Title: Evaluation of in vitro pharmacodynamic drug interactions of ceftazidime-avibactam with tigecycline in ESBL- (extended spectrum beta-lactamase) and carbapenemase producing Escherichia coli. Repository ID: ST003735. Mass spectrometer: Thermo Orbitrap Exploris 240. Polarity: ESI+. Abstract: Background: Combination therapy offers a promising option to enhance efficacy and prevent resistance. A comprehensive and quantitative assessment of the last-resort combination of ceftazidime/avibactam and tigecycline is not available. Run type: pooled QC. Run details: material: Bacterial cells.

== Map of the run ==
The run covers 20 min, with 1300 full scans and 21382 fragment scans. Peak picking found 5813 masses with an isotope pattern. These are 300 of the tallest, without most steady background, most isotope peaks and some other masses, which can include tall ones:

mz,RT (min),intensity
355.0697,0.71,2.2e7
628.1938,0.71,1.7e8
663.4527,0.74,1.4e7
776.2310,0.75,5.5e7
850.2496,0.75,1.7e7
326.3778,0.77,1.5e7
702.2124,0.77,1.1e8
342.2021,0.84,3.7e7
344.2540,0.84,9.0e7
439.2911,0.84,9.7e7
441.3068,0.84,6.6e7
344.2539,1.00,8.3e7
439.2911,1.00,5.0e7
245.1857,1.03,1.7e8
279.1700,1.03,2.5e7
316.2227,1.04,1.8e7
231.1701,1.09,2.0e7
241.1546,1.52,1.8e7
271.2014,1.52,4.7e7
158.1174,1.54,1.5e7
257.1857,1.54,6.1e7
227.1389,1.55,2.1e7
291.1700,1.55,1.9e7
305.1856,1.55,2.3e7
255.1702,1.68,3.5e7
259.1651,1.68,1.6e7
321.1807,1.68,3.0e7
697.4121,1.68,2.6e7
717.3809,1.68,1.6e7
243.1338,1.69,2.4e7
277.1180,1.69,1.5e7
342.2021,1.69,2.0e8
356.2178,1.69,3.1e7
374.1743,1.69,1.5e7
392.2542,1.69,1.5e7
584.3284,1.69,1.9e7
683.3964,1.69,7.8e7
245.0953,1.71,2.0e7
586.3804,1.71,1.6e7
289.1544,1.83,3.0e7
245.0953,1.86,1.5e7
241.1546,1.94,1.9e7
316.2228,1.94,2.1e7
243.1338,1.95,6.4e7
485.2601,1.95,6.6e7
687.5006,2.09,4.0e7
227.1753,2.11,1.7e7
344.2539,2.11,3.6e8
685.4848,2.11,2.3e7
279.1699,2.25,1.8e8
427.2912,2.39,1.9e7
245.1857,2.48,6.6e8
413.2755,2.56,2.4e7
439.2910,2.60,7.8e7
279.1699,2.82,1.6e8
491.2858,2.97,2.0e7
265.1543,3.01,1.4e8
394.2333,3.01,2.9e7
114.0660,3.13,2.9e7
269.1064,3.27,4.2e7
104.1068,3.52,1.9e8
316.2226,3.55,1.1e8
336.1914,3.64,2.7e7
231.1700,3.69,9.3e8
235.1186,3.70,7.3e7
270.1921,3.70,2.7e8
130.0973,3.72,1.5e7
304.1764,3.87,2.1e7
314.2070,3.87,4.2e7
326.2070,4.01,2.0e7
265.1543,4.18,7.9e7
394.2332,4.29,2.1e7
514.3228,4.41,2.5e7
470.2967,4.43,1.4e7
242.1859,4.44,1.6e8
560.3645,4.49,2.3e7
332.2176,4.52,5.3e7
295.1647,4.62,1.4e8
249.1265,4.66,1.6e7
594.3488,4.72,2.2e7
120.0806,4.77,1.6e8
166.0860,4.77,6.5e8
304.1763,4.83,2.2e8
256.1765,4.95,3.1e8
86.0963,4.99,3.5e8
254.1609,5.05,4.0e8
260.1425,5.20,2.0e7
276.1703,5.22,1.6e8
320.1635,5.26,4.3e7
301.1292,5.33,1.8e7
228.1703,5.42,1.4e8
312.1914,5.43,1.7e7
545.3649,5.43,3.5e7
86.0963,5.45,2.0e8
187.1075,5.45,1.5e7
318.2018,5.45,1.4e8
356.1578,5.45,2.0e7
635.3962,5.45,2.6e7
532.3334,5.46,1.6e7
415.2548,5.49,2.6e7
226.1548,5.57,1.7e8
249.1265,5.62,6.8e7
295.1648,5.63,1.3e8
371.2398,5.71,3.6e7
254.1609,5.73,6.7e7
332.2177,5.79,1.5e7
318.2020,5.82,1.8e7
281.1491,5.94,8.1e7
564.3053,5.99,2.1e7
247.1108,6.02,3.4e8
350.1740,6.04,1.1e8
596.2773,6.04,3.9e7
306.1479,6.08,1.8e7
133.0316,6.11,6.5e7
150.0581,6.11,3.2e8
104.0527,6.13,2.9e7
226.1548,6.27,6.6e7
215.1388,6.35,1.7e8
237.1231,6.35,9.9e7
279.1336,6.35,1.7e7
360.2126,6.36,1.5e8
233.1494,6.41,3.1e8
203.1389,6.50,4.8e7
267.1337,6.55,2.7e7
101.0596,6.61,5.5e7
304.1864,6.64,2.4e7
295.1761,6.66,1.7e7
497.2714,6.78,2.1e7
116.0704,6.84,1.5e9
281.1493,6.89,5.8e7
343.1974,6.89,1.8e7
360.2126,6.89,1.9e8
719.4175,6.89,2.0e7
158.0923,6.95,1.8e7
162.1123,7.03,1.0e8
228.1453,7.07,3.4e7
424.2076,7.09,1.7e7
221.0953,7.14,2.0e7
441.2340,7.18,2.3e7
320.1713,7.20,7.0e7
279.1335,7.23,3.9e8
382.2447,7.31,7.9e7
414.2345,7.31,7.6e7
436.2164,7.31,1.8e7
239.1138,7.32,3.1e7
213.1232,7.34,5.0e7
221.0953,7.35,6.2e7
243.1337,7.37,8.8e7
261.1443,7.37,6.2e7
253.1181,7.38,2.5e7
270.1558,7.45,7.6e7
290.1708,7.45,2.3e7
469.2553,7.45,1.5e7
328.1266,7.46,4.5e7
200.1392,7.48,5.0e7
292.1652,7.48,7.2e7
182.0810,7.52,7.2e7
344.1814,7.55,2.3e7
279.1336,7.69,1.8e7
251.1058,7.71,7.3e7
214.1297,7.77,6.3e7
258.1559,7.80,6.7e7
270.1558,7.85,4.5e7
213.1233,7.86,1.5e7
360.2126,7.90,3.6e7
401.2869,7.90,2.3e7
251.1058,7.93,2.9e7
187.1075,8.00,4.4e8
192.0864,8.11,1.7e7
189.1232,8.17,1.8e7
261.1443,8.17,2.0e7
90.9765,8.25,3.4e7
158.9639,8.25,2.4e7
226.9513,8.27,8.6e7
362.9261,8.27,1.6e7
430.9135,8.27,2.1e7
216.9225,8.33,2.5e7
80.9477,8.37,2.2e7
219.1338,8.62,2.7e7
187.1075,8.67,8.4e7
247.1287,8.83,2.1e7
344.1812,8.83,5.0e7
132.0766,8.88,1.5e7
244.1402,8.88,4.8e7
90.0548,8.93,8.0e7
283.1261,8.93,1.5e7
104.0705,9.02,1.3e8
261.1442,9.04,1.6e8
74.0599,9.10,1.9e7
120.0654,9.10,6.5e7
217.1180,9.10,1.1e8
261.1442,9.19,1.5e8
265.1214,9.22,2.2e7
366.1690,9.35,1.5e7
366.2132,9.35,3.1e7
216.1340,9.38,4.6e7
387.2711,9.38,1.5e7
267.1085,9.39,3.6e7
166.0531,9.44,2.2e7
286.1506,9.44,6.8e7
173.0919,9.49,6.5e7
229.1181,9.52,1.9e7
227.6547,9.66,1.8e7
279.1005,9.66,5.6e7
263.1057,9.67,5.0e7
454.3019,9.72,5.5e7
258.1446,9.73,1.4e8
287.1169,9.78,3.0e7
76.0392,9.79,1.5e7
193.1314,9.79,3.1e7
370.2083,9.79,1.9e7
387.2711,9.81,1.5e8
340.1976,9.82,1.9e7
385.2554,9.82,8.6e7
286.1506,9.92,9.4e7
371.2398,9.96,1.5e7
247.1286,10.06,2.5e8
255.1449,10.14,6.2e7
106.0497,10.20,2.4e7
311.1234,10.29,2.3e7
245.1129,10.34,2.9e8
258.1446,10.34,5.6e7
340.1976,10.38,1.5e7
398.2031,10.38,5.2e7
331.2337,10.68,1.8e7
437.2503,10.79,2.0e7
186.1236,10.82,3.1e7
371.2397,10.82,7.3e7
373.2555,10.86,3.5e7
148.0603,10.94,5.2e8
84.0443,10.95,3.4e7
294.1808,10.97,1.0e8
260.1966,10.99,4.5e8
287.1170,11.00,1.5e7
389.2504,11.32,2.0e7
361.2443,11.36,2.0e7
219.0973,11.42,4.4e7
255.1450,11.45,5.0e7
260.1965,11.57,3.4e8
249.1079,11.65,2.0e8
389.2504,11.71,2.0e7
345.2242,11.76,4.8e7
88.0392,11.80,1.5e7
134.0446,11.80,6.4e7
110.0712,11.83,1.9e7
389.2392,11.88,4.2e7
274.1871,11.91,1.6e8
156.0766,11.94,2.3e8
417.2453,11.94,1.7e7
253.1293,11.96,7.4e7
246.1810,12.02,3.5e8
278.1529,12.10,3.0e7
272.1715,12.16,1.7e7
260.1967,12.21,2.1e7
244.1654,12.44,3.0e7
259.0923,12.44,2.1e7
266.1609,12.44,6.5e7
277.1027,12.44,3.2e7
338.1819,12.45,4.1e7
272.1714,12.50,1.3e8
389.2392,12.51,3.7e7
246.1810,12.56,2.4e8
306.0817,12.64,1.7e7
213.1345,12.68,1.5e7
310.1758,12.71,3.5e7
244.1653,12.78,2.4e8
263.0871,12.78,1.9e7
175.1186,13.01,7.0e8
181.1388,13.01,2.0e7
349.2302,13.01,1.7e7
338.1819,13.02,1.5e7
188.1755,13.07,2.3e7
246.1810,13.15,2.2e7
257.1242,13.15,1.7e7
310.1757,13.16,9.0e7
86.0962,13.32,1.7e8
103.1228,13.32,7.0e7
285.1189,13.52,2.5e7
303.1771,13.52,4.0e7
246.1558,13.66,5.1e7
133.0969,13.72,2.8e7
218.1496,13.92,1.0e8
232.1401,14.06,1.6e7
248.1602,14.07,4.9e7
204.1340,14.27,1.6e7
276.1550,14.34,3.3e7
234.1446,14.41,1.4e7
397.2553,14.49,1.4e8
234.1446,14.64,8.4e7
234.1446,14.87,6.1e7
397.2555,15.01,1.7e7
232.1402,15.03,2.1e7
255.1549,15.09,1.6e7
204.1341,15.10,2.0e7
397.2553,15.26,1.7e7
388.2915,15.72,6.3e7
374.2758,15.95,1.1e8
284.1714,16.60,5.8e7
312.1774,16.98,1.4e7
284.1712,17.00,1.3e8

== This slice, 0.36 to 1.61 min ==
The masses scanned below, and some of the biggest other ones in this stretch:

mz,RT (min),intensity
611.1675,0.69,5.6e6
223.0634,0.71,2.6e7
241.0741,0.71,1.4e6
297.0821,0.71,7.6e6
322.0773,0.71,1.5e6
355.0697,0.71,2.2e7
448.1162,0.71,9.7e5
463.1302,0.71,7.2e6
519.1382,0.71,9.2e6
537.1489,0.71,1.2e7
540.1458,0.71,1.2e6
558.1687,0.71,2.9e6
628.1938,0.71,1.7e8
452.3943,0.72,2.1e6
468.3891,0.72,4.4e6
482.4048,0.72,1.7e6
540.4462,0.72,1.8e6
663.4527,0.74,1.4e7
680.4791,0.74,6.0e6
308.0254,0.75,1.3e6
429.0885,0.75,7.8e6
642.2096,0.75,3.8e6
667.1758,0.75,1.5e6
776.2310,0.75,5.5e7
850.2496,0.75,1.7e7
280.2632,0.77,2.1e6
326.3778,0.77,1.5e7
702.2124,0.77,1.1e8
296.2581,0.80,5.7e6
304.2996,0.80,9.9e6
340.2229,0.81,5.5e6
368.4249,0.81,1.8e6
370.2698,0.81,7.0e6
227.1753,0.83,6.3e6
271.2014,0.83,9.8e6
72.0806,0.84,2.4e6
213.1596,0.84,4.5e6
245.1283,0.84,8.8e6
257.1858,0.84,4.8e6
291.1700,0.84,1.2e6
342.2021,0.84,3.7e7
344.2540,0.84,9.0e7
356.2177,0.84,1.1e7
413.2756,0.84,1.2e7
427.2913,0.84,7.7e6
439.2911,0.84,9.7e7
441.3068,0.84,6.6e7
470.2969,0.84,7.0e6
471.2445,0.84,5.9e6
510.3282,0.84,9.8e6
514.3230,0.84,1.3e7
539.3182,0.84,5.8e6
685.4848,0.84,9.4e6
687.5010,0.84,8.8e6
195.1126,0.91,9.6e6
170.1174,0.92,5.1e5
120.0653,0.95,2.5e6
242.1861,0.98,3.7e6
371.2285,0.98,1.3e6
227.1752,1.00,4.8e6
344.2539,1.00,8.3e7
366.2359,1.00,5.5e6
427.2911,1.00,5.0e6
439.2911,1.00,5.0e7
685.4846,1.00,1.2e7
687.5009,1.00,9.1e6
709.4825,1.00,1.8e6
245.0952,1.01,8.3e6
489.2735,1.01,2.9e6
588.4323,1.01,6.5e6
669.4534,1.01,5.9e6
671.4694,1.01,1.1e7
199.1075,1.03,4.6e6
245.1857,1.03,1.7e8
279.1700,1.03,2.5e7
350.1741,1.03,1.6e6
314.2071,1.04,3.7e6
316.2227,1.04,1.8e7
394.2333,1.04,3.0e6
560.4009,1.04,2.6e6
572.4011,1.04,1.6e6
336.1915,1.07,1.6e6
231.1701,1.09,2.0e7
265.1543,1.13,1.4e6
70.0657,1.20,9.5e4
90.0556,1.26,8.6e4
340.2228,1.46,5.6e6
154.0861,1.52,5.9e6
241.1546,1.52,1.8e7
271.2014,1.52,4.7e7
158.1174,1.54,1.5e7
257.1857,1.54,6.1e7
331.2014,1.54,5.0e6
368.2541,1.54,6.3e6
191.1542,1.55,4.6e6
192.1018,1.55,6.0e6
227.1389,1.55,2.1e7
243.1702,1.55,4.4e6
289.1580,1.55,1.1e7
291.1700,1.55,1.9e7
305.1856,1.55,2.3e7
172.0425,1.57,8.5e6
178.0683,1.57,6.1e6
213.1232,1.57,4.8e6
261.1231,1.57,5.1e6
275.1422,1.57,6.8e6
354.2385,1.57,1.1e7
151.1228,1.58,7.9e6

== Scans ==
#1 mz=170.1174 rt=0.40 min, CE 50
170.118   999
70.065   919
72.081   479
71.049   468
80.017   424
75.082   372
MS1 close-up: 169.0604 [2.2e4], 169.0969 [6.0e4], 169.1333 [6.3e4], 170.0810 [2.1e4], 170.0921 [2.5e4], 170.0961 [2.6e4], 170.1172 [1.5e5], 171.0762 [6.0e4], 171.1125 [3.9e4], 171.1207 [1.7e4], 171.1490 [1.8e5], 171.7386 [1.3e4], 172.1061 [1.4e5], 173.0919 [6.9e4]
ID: Ion C9H16NO2+, likely [M+H]+ of C9H15NO2; structure open.
Assigned peaks: m/z 170.118 precursor; m/z 72.081 C4H10N+ (loss of C5H6O2); m/z 71.049 C4H7O+ (loss of C5H9NO); m/z 70.065 C4H8N+ (loss of C5H8O2)

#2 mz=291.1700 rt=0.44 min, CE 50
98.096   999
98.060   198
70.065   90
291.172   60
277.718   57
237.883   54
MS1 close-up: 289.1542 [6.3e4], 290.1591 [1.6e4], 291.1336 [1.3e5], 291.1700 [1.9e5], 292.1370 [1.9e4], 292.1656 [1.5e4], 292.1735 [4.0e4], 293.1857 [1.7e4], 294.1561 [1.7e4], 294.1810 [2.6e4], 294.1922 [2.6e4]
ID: [M+H]+ of C16H22N2O3; a weak lead is ethyl piperidinoacetylaminobenzoate, CCOC(=O)c1ccc(NC(=O)CN2CCCCC2)cc1 or something close to it. Class: Benzene and substituted derivatives.
Ranked candidates for C16H22N2O3 [M+H]+: ethyl piperidinoacetylaminobenzoate, CCOC(=O)c1ccc(NC(=O)CN2CCCCC2)cc1: 38%; CN1CCCCC1C(=O)NC(Cc1ccccc1)C(=O)O: 5%; none of these: 57%
Assigned peaks: m/z 291.172 precursor; m/z 98.096 C6H12N+ (loss of C10H11NO3); m/z 98.060 C5H8NO+ (loss of C11H15NO2); m/z 70.065 C4H8N+

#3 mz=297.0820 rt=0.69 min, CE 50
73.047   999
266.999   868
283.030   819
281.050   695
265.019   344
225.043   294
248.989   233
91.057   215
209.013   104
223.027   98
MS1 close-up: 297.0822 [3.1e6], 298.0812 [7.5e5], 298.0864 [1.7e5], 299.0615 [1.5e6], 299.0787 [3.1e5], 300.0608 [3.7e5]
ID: Reads as iron adduct ion (FeC10H25O4S+).

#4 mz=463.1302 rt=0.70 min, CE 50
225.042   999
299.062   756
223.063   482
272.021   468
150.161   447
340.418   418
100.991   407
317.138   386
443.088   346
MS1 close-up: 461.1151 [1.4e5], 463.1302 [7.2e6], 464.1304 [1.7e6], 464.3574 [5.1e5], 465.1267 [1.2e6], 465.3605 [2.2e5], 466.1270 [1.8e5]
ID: Likely siloxane background ion.

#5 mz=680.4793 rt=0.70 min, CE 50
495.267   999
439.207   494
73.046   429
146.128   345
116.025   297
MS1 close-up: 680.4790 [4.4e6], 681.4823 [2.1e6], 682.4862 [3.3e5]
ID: Ion formula C42H67NO4P+; adduct and structure open. This ion alone may not settle the call.
Assigned peaks: m/z 495.267 C30H40O4P+ (loss of C12H27N)

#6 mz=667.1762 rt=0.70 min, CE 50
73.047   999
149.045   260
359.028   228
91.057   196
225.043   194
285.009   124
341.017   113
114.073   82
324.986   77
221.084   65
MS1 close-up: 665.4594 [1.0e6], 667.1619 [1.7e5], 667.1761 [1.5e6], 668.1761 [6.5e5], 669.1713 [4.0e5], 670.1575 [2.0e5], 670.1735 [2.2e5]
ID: Likely siloxane background ion.

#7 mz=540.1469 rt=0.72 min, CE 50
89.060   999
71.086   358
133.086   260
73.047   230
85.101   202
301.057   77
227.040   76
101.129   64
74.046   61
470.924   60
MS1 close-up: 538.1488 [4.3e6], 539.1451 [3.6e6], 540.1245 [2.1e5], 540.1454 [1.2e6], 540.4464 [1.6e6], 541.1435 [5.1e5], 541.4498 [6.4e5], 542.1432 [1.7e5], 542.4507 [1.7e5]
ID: Candidate ion formulas, none certain: C25H27NNaO11+ 0.51. Top candidate: [M+Na]+ of C25H27NO11. If C25H27NNaO11+: assigned product ions: 227.040 C6H11O9+, 133.086 C6H13O3+, 89.060 C4H9O2+, 85.101 C6H13+, 71.086 C5H11+. The spectrum may be mixed.

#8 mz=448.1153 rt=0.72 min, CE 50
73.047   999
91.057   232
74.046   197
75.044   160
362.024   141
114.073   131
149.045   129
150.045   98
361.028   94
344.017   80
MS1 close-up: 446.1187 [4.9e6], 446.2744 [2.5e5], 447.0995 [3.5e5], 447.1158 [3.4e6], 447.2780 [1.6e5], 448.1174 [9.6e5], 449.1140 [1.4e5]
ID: Likely metal adduct ion. This scan alone may not settle the call.

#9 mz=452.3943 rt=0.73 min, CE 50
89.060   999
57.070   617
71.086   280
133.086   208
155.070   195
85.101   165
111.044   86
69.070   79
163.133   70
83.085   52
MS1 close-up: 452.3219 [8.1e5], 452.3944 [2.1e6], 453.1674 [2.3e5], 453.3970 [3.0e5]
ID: [M+NH4]+ of C24H50O6; a weak lead is CCCCCCCCCCCCCCOCCOCCOCCOCCOCCO or something close to it. Class: Organooxygen compounds.
Assigned peaks: m/z 163.133 C8H19O3+; m/z 155.070 C8H11O3+; m/z 111.044 C6H7O2+; m/z 85.101 C6H13+; m/z 83.085 C6H11+; m/z 71.086 C5H11+; m/z 69.070 C5H9+; m/z 57.070 C4H9+

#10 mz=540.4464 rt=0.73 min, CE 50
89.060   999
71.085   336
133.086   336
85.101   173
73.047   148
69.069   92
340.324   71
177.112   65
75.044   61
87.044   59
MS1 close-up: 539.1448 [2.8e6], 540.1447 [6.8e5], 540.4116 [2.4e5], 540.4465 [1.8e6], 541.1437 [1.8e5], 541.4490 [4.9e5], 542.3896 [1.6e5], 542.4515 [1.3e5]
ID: Ion C28H62NO8+, likely [M+NH4]+ of C28H58O8; structure open. Class: Organooxygen compounds.
Ranked candidates for C28H58O8 [M+NH4]+: CCCCCCCCCCCCCCOCCOCCOCCOCCOCCOCCOCCO: 44%; none of these: 56%
Assigned peaks: m/z 87.044 C4H7O2+; m/z 85.101 C6H13+; m/z 75.044 C3H7O2+; m/z 71.085 C5H11+; m/z 69.069 C5H9+

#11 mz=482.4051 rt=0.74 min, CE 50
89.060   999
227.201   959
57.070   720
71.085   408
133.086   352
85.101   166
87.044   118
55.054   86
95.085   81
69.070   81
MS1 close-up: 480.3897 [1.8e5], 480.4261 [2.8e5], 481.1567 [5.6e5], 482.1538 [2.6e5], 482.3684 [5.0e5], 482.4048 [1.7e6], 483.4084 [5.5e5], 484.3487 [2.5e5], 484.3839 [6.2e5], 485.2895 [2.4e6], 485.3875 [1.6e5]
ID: Ion C25H56NO7+, likely [M+NH4]+ of C25H52O7; structure open. Class: Organooxygen compounds.
Ranked candidates for C25H52O7 [M+NH4]+: CCCCCCCCCCCCCOCCOCCOCCOCCOCCOCCO: 48%; CC(C)CCCCCCCCCCOCCOCCOCCOCCOCCOCCO: 7%; none of these: 45%
Assigned peaks: m/z 227.201 C14H27O2+; m/z 95.085 C7H11+; m/z 87.044 C4H7O2+; m/z 85.101 C6H13+; m/z 71.085 C5H11+; m/z 69.070 C5H9+; m/z 57.070 C4H9+; m/z 55.054 C4H7+

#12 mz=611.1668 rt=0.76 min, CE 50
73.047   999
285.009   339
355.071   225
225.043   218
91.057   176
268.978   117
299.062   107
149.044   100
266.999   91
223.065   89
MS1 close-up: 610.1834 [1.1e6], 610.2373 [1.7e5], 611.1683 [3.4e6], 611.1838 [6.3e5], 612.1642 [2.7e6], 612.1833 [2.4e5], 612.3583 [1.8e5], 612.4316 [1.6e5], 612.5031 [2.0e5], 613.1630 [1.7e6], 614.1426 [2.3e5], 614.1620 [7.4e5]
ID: Likely siloxane background ion.

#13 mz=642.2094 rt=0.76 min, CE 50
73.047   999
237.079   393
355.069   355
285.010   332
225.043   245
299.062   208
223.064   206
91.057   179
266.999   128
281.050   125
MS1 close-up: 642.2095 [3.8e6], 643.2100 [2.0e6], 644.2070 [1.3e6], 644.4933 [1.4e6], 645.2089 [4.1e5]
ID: Not annotated.

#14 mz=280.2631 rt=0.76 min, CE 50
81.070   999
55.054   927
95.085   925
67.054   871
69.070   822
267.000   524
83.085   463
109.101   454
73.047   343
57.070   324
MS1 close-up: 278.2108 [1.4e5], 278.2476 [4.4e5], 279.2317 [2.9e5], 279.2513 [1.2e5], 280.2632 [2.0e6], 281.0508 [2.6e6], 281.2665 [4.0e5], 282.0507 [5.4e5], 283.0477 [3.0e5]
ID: A weak lead: FA 18:2 amide, C18H33NO, [M+H]+.
Assigned peaks: m/z 109.101 C8H13+ (loss of C10H21NO); m/z 95.085 C7H11+ (loss of C11H23NO); m/z 83.085 C6H11+ (loss of C12H23NO); m/z 81.070 C6H9+ (loss of C12H25NO); m/z 69.070 C5H9+; m/z 67.054 C5H7+; m/z 57.070 C4H9+; m/z 55.054 C4H7+

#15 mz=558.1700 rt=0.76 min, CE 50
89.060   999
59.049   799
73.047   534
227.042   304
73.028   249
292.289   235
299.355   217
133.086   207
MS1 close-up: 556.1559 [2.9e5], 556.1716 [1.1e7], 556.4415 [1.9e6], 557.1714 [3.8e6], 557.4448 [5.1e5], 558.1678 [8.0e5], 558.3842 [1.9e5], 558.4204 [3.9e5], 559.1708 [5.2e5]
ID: Low-mass fragments fit 133.086 C6H13O3+, 89.060 C4H9O2+, 59.049 C3H7O+.

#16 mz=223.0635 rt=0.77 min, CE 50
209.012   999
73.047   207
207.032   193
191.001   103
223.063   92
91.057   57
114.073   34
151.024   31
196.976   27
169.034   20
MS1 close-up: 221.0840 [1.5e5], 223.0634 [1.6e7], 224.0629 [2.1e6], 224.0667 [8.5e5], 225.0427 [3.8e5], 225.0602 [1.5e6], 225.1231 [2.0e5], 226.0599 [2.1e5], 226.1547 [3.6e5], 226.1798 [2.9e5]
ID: Likely metal adduct ion.

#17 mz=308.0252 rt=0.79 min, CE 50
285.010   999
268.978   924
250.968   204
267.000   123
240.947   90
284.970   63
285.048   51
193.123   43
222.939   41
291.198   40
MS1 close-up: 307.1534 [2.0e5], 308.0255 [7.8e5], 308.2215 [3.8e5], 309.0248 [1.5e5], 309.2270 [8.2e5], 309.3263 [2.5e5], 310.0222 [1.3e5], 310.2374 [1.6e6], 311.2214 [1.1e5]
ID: Likely siloxane background ion.

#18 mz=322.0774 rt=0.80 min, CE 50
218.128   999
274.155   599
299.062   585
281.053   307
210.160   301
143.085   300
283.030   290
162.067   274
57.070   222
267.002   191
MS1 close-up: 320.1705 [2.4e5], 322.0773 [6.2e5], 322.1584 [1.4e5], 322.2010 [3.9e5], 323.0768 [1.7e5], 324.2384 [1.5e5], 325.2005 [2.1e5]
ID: Low-mass fragments fit 57.070 C4H9+.

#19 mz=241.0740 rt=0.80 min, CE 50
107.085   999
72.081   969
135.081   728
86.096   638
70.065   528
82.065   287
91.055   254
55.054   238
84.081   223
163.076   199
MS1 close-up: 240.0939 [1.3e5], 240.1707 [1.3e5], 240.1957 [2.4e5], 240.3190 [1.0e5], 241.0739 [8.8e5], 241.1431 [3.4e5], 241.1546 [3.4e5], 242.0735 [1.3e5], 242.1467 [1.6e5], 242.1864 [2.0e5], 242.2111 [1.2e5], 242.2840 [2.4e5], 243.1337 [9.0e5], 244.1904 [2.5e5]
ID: Low-mass fragments fit 135.081 C9H11O+, 107.085 C8H11+, 86.096 C5H12N+, 84.081 C5H10N+, 82.065 C5H8N+, 72.081 C4H10N+, 70.065 C4H8N+, 55.054 C4H7+. Candidate ion formulas, none certain: C11H14ClN2O2+ 0.22.

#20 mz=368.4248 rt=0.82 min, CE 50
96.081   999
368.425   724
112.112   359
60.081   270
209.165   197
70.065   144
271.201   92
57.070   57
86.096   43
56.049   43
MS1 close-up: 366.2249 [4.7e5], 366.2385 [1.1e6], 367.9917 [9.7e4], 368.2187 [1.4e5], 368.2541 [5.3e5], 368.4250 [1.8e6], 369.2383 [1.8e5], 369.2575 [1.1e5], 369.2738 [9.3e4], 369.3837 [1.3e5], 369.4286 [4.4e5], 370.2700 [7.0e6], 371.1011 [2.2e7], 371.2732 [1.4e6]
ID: Ion formula probably C25H54N+.

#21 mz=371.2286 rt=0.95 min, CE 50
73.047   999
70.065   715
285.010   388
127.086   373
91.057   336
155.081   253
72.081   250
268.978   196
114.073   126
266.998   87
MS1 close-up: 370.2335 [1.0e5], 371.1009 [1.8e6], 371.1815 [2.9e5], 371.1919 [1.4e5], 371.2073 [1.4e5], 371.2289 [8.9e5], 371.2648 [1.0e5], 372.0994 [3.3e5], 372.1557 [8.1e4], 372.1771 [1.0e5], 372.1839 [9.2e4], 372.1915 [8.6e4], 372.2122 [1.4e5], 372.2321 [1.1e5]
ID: Likely metal adduct ion. The spectrum may be mixed.

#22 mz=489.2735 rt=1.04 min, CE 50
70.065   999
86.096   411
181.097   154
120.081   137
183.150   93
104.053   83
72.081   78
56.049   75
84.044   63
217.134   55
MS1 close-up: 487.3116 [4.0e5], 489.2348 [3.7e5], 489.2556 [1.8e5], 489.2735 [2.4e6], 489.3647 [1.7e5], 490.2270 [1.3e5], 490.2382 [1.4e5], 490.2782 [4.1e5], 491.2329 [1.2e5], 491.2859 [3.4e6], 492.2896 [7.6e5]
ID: Low-mass fragments fit 120.081 C8H10N+, 86.096 C5H12N+, 84.044 C4H6NO+, 72.081 C4H10N+, 70.065 C4H8N+, 56.049 C3H6N+.

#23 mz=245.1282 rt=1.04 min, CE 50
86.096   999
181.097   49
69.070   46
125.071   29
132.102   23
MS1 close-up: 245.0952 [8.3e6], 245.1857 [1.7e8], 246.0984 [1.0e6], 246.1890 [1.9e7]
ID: [M+H]+ of C14H16N2O2; a weak lead is cyclo(L-Phe-D-Pro), O=C1NC(Cc2ccccc2)C(=O)N2CCCC12 or something close to it. The spectrum may be mixed.
Ranked candidates for C14H16N2O2 [M+H]+: cyclo(L-Phe-D-Pro), O=C1NC(Cc2ccccc2)C(=O)N2CCCC12: 44%; none of these: 56%
Assigned peaks: m/z 181.097 C9H13N2O2+ (loss of C5H4); m/z 86.096 C5H12N+ (loss of C9H5NO2); m/z 69.070 C5H9+ (loss of C9H8N2O2)

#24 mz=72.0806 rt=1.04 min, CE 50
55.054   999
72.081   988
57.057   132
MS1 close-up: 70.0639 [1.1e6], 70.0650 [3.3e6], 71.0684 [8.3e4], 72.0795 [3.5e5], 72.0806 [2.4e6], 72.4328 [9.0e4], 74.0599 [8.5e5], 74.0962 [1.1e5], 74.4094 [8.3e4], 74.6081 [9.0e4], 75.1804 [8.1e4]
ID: Ion formula C4H10N+; adduct and structure open. May be an in-source fragment.
Assigned peaks: m/z 72.081 precursor; m/z 55.054 C4H7+ (loss of NH3)

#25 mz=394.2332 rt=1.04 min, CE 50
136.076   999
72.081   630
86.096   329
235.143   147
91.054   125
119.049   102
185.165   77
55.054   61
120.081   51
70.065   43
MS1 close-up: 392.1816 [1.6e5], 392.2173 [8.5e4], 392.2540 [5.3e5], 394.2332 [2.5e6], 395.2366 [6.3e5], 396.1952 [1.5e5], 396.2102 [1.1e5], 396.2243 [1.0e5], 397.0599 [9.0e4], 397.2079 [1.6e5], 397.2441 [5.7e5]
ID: [M+H]+ of C20H31N3O5; a weak lead is Tyr-Val-Leu, CC(C)CC(NC(=O)C(NC(=O)C(N)Cc1ccc(O)cc1)C(C)C)C(=O)O or something close to it.
Ranked candidates for C20H31N3O5 [M+H]+: Tyr-Val-Leu, CC(C)CC(NC(=O)C(NC(=O)C(N)Cc1ccc(O)cc1)C(C)C)C(=O)O: 25%; Tyr-Val-Ile, CCC(C)C(NC(=O)C(NC(=O)C(N)Cc1ccc(O)cc1)C(C)C)C(=O)O: 7%; none of these: 68%
Assigned peaks: m/z 235.143 C13H19N2O2+ (loss of C7H13NO3); m/z 185.165 C10H21N2O+; m/z 136.076 C8H10NO+; m/z 120.081 C8H10N+; m/z 119.049 C8H7O+; m/z 91.054 C7H7+; m/z 86.096 C5H12N+; m/z 72.081 C4H10N+; m/z 70.065 C4H8N+; m/z 55.054 C4H7+

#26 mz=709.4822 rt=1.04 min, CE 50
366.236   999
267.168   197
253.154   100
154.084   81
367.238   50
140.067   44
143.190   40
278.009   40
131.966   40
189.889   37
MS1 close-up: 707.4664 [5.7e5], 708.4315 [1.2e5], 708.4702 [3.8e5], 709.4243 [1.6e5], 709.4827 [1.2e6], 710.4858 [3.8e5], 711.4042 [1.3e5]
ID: Ion formula probably C34H66N6NaO8+.
Assigned peaks: m/z 366.236 C17H33N3NaO4+; m/z 267.168 C12H24N2NaO3+; m/z 253.154 C13H21N2O3+; m/z 154.084 C6H13NNaO2+

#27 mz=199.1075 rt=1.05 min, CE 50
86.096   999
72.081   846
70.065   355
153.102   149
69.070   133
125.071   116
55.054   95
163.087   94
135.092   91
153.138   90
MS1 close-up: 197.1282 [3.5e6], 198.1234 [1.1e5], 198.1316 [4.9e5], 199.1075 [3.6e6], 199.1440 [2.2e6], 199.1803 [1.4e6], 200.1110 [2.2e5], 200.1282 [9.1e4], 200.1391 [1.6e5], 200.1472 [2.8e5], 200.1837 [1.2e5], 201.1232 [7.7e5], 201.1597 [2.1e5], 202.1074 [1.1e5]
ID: Ion C9H15N2O3+, likely [M+H]+ of C9H14N2O3; structure open. The spectrum may be mixed.
Assigned peaks: m/z 163.087 C9H11N2O+ (loss of 2 H2O); m/z 153.102 C8H13N2O+ (loss of CH2O2); m/z 135.092 C8H11N2+ (loss of CH2O2 + H2O); m/z 125.071 C6H9N2O+ (loss of C3H6O2); m/z 86.096 C5H12N+ (loss of C4H3NO3); m/z 72.081 C4H10N+ (loss of C5H5NO3); m/z 70.065 C4H8N+ (loss of C5H7NO3); m/z 69.070 C5H9+ (loss of C4H6N2O3); m/z 55.054 C4H7+ (loss of C5H8N2O3)

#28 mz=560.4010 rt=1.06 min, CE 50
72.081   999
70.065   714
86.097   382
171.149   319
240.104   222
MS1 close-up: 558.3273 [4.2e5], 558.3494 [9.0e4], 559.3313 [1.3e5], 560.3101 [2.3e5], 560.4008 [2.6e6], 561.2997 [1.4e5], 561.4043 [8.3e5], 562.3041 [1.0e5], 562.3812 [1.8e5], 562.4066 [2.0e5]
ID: Low-mass fragments fit 171.149 C9H19N2O+, 86.097 C5H12N+, 72.081 C4H10N+, 70.065 C4H8N+.

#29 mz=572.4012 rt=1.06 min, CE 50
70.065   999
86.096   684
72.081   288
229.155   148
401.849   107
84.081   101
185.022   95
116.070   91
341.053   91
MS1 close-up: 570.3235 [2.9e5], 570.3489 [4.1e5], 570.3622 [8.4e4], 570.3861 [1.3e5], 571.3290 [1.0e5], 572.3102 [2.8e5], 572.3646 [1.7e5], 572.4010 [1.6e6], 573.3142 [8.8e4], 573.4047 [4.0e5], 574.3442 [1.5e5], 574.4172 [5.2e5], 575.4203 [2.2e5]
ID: Ion formula probably C28H54N5O7+. The call may need more than this one scan.
Assigned peaks: m/z 229.155 C11H21N2O3+; m/z 116.070 C5H10NO2+; m/z 86.096 C5H12N+; m/z 84.081 C5H10N+; m/z 72.081 C4H10N+; m/z 70.065 C4H8N+

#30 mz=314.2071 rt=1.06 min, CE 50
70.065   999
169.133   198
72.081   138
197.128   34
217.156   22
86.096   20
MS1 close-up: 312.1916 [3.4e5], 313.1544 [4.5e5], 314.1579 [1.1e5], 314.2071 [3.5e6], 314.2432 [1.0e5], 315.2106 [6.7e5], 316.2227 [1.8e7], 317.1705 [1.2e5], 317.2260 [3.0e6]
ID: [M+H]+ of C15H27N3O4; a weak lead is Pro-Val-Val, CC(C)C(NC(=O)C(NC(=O)C1CCCN1)C(C)C)C(=O)O or something close to it.
Assigned peaks: m/z 169.133 C9H17N2O+ (loss of C6H11NO3); m/z 72.081 C4H10N+; m/z 70.065 C4H8N+

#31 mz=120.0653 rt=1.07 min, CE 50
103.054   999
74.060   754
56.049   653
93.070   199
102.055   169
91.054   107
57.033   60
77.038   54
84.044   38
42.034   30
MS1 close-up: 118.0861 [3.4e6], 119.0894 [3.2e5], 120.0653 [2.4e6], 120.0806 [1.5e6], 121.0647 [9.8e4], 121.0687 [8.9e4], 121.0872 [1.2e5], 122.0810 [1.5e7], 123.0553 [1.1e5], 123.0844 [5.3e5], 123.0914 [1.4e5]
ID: Ion formula C4H10NO3+; adduct and structure open. Class: Carboxylic acids and derivatives.
Assigned peaks: m/z 102.055 C4H8NO2+ (loss of H2O); m/z 74.060 C3H8NO+ (loss of CH2O2); m/z 57.033 C3H5O+ (loss of CH5NO2); m/z 56.049 C3H6N+ (loss of CH2O2 + H2O)

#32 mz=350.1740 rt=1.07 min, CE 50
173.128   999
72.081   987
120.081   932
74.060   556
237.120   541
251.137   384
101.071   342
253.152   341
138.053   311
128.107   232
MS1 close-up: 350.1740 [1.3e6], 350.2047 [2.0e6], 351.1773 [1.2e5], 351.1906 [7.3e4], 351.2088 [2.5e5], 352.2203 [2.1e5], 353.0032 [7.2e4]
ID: Ion C14H28N3O5S+, likely [M+H]+ of C14H27N3O5S; structure open. This scan alone may not settle the call. The spectrum may be mixed.
Ranked candidates for C14H27N3O5S [M+H]+: Thr-Val-Met, CSCCC(NC(=O)C(NC(=O)C(N)C(C)O)C(C)C)C(=O)O: 43%; none of these: 57%
Assigned peaks: m/z 173.128 C8H17N2O2+ (loss of C6H11NO3S); m/z 128.107 C7H14NO+; m/z 120.081 C8H10N+; m/z 101.071 C4H9N2O+; m/z 74.060 C3H8NO+; m/z 72.081 C4H10N+

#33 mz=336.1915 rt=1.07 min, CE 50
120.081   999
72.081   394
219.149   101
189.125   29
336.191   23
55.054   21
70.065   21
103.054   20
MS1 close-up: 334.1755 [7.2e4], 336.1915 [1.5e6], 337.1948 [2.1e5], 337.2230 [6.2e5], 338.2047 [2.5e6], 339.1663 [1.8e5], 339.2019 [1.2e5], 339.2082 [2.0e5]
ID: Ion C17H26N3O4+, likely [M+H]+ of C17H25N3O4; structure open.
Assigned peaks: m/z 336.191 precursor; m/z 219.149 C13H19N2O+ (loss of C4H7NO3); m/z 120.081 C8H10N+; m/z 72.081 C4H10N+

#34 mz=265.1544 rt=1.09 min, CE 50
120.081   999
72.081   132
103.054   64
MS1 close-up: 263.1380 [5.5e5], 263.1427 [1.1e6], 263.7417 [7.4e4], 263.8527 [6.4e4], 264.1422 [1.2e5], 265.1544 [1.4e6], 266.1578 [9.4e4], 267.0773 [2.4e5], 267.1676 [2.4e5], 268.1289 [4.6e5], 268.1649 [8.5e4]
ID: [M+H]+ of C14H20N2O3; probably Phenylalanylvaline, CC(C)C(NC(=O)C(N)Cc1ccccc1)C(=O)O or a near isomer. Class: Carboxylic acids and derivatives.
Assigned peaks: m/z 120.081 C8H10N+ (loss of C6H11NO3); m/z 103.054 C8H7+ (loss of C6H14N2O3); m/z 72.081 C4H10N+ (loss of C10H11NO3)

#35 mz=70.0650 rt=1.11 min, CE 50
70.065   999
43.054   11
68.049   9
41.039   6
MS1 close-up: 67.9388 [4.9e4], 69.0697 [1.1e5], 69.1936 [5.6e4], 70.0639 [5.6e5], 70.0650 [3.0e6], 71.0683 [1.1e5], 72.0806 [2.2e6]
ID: Ion formula C4H8N+; adduct and structure open.
Assigned peaks: m/z 70.065 precursor; m/z 43.054 C3H7+ (loss of HCN); m/z 41.039 C3H5+ (loss of CH3N)

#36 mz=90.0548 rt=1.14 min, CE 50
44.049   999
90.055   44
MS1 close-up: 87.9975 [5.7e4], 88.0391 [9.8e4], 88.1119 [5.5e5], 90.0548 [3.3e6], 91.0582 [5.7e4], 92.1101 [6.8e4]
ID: Ion C3H8NO2+, likely [M+H]+ of C3H7NO2; structure open. This scan alone may not settle the call.
Ranked candidates for C3H7NO2 [M+H]+: Alanine, CC(N)C(=O)O: 31%; none of these: 69%
Assigned peaks: m/z 90.055 precursor; m/z 44.049 C2H6N+ (loss of CH2O2)

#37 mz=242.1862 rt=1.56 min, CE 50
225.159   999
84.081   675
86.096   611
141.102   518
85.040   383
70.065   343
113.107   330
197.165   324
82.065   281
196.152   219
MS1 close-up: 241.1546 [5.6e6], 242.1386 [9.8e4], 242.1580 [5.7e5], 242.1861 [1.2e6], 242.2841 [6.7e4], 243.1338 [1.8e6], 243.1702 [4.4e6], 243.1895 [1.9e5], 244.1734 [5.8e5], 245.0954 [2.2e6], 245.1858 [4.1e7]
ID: Ion C12H24N3O2+, likely [M+H]+ of C12H23N3O2; structure open.
Ranked candidates for C12H23N3O2 [M+H]+: 3-(4-aminobutyl)-6-(2-methylpropyl)piperazine-2,5-dione, CC(C)CC1NC(=O)C(CCCCN)NC1=O: 34%; 3-(4-aminobutyl)-6-[(2S)-butan-2-yl]piperazine-2,5-dione, CCC(C)C1NC(=O)C(CCCCN)NC1=O (in silico): 12%; none of these: 54%
Assigned peaks: m/z 225.159 C12H21N2O2+ (loss of NH3); m/z 197.165 C11H21N2O+ (loss of CH3NO); m/z 141.102 C7H13N2O+ (loss of C5H11NO); m/z 113.107 C6H13N2+ (loss of C6H11NO2); m/z 86.096 C5H12N+ (loss of C7H12N2O2); m/z 85.040 C3H5N2O+ (loss of C9H19NO); m/z 84.081 C5H10N+ (loss of C7H14N2O2); m/z 82.065 C5H8N+ (loss of C7H16N2O2); m/z 70.065 C4H8N+ (loss of C8H16N2O2)

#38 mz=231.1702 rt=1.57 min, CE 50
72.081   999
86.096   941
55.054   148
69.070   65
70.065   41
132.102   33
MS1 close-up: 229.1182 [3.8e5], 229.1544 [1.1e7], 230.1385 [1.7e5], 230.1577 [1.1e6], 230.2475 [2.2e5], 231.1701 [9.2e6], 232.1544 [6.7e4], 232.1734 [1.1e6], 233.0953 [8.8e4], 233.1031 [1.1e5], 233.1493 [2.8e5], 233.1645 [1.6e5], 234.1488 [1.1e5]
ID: Level 2: ValylIsoleucine | C11H22N2O3 | [M+H]+ | CCC(C)C(NC(=O)C(N)C(C)C)C(=O)O Ambiguous: Leucylvaline (CC(C)CC(N)C(=O)NC(C(=O)O)C(C)C) fits too. Belongs to Carboxylic acids and derivatives.
Assigned peaks: m/z 132.102 C6H14NO2+ (loss of C5H9NO); m/z 86.096 C5H12N+ (loss of C6H11NO3); m/z 72.081 C4H10N+ (loss of C7H13NO3); m/z 70.065 C4H8N+ (loss of C7H15NO3); m/z 55.054 C4H7+ (loss of C7H16N2O3)

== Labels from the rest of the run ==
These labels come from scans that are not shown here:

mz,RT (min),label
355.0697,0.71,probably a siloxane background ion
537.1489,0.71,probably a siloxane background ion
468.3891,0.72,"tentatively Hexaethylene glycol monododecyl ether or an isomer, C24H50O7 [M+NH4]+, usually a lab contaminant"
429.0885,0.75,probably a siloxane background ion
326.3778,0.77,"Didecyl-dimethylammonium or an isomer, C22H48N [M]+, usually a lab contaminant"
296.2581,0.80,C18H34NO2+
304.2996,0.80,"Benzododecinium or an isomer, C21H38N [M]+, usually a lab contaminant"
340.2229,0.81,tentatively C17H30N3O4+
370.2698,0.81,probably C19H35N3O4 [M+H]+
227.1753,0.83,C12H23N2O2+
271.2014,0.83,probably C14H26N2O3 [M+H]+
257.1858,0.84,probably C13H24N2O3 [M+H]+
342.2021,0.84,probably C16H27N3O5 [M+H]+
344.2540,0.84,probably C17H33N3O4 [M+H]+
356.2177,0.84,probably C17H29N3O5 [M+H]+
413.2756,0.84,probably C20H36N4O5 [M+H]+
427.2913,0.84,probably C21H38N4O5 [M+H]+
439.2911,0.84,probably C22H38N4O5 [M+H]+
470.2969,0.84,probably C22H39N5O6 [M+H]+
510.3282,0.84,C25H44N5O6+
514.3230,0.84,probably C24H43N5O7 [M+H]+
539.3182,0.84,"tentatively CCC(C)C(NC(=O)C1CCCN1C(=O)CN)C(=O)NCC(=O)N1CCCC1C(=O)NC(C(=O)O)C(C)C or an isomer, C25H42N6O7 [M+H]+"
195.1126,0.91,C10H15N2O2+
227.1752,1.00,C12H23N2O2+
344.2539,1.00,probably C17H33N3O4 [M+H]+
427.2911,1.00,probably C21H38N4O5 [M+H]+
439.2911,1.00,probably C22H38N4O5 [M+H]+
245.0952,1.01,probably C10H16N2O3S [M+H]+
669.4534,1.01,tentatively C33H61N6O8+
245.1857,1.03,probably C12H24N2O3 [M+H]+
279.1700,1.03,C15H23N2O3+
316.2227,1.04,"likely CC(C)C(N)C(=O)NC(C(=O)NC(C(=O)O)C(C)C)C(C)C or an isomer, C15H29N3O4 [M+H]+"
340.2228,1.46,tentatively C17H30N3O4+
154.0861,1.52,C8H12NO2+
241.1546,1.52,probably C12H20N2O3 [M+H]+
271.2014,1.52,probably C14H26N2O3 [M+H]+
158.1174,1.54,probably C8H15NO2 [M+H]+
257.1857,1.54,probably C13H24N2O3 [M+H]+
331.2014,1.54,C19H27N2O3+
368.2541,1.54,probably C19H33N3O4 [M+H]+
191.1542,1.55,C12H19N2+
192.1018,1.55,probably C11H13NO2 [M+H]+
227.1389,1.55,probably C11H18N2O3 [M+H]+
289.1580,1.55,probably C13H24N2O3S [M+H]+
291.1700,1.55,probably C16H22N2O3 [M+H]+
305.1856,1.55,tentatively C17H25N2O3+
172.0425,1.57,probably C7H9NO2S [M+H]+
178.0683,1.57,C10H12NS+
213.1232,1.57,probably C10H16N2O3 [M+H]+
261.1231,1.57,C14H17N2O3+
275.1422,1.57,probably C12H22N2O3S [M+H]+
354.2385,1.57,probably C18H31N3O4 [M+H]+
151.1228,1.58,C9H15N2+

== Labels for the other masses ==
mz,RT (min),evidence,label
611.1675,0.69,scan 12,probably a siloxane background ion
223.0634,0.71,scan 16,probably a metal adduct ion
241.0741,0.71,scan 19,unlabelled
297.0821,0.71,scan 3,probably an iron adduct ion
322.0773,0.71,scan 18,unlabelled
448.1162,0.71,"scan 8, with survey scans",probably an isotope peak of 446.1189
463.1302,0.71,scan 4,probably a siloxane background ion
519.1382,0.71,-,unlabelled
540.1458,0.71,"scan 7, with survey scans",probably an isotope peak of 537.1489
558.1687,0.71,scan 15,unlabelled
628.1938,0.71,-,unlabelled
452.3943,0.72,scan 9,"tentatively CCCCCCCCCCCCCCOCCOCCOCCOCCOCCO or an isomer, C24H50O6 [M+NH4]+, usually a lab contaminant"
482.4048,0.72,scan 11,probably C25H52O7 [M+NH4]+
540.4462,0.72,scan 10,probably C28H58O8 [M+NH4]+
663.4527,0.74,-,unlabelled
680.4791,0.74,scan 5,probably C42H67NO4P+
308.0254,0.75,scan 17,probably a siloxane background ion
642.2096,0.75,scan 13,unlabelled
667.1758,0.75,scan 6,probably a siloxane background ion
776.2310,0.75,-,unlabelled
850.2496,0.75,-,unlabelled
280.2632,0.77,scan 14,"tentatively FA 18:2 amide, C18H33NO [M+H]+"
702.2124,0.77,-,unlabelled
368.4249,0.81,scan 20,tentatively C25H54N+
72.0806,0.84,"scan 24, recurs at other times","C4H10N+ (perhaps background, or a peak's tail)"
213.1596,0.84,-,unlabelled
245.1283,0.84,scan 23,"tentatively cyclo(L-Phe-D-Pro) or an isomer, C14H16N2O2 [M+H]+ (the spectrum may be mixed)"
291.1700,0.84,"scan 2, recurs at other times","tentatively ethyl piperidinoacetylaminobenzoate or an isomer, C16H22N2O3 [M+H]+ (perhaps background, or a peak's tail)"
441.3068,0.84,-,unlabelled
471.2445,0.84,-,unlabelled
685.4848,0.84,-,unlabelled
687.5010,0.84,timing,probably [2M+H]+ of the molecule that gives 344.2540 (C17H33N3O4)
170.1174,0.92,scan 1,probably C9H15NO2 [M+H]+
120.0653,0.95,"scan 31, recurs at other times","C4H10NO3+ (perhaps background, or a peak's tail)"
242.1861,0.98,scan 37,probably C12H23N3O2 [M+H]+
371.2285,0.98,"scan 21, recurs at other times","probably a metal adduct ion (perhaps background, or a peak's tail)"
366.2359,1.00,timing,probably [M+Na]+ of the molecule that gives 344.2539 (C17H33N3O4)
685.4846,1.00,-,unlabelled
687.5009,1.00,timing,probably [2M+H]+ of the molecule that gives 344.2539 (C17H33N3O4)
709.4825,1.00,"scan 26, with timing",probably [2M+Na]+ of the molecule that gives 344.2539 (C17H33N3O4)
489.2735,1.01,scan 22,unlabelled
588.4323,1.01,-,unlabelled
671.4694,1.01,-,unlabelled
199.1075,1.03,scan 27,probably C9H14N2O3 [M+H]+ (the spectrum may be mixed)
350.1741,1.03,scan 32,probably C14H27N3O5S [M+H]+ (the spectrum may be mixed)
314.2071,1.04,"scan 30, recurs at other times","tentatively Pro-Val-Val or an isomer, C15H27N3O4 [M+H]+ (perhaps background, or a peak's tail)"
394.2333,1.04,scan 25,"tentatively Tyr-Val-Leu or an isomer, C20H31N3O5 [M+H]+"
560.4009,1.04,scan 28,unlabelled
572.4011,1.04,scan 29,tentatively C28H54N5O7+
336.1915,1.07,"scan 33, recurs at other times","probably C17H25N3O4 [M+H]+ (perhaps background, or a peak's tail)"
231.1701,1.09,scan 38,"putatively ValylIsoleucine or an isomer, C11H22N2O3 [M+H]+"
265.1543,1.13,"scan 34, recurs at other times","likely Phenylalanylvaline or an isomer, C14H20N2O3 [M+H]+ (perhaps background, or a peak's tail)"
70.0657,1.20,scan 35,C4H8N+
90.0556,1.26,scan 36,probably C3H7NO2 [M+H]+
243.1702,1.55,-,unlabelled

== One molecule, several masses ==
- At 0.84 min, 2 masses probably come from one molecule, C17H33N3O4: 344.2540 [M+H]+ and 687.5010 [2M+H]+.
- At 1.00 min, 4 masses probably come from one molecule, C17H33N3O4: 344.2539 [M+H]+, 366.2359 [M+Na]+, 687.5009 [2M+H]+ and 709.4825 [2M+Na]+.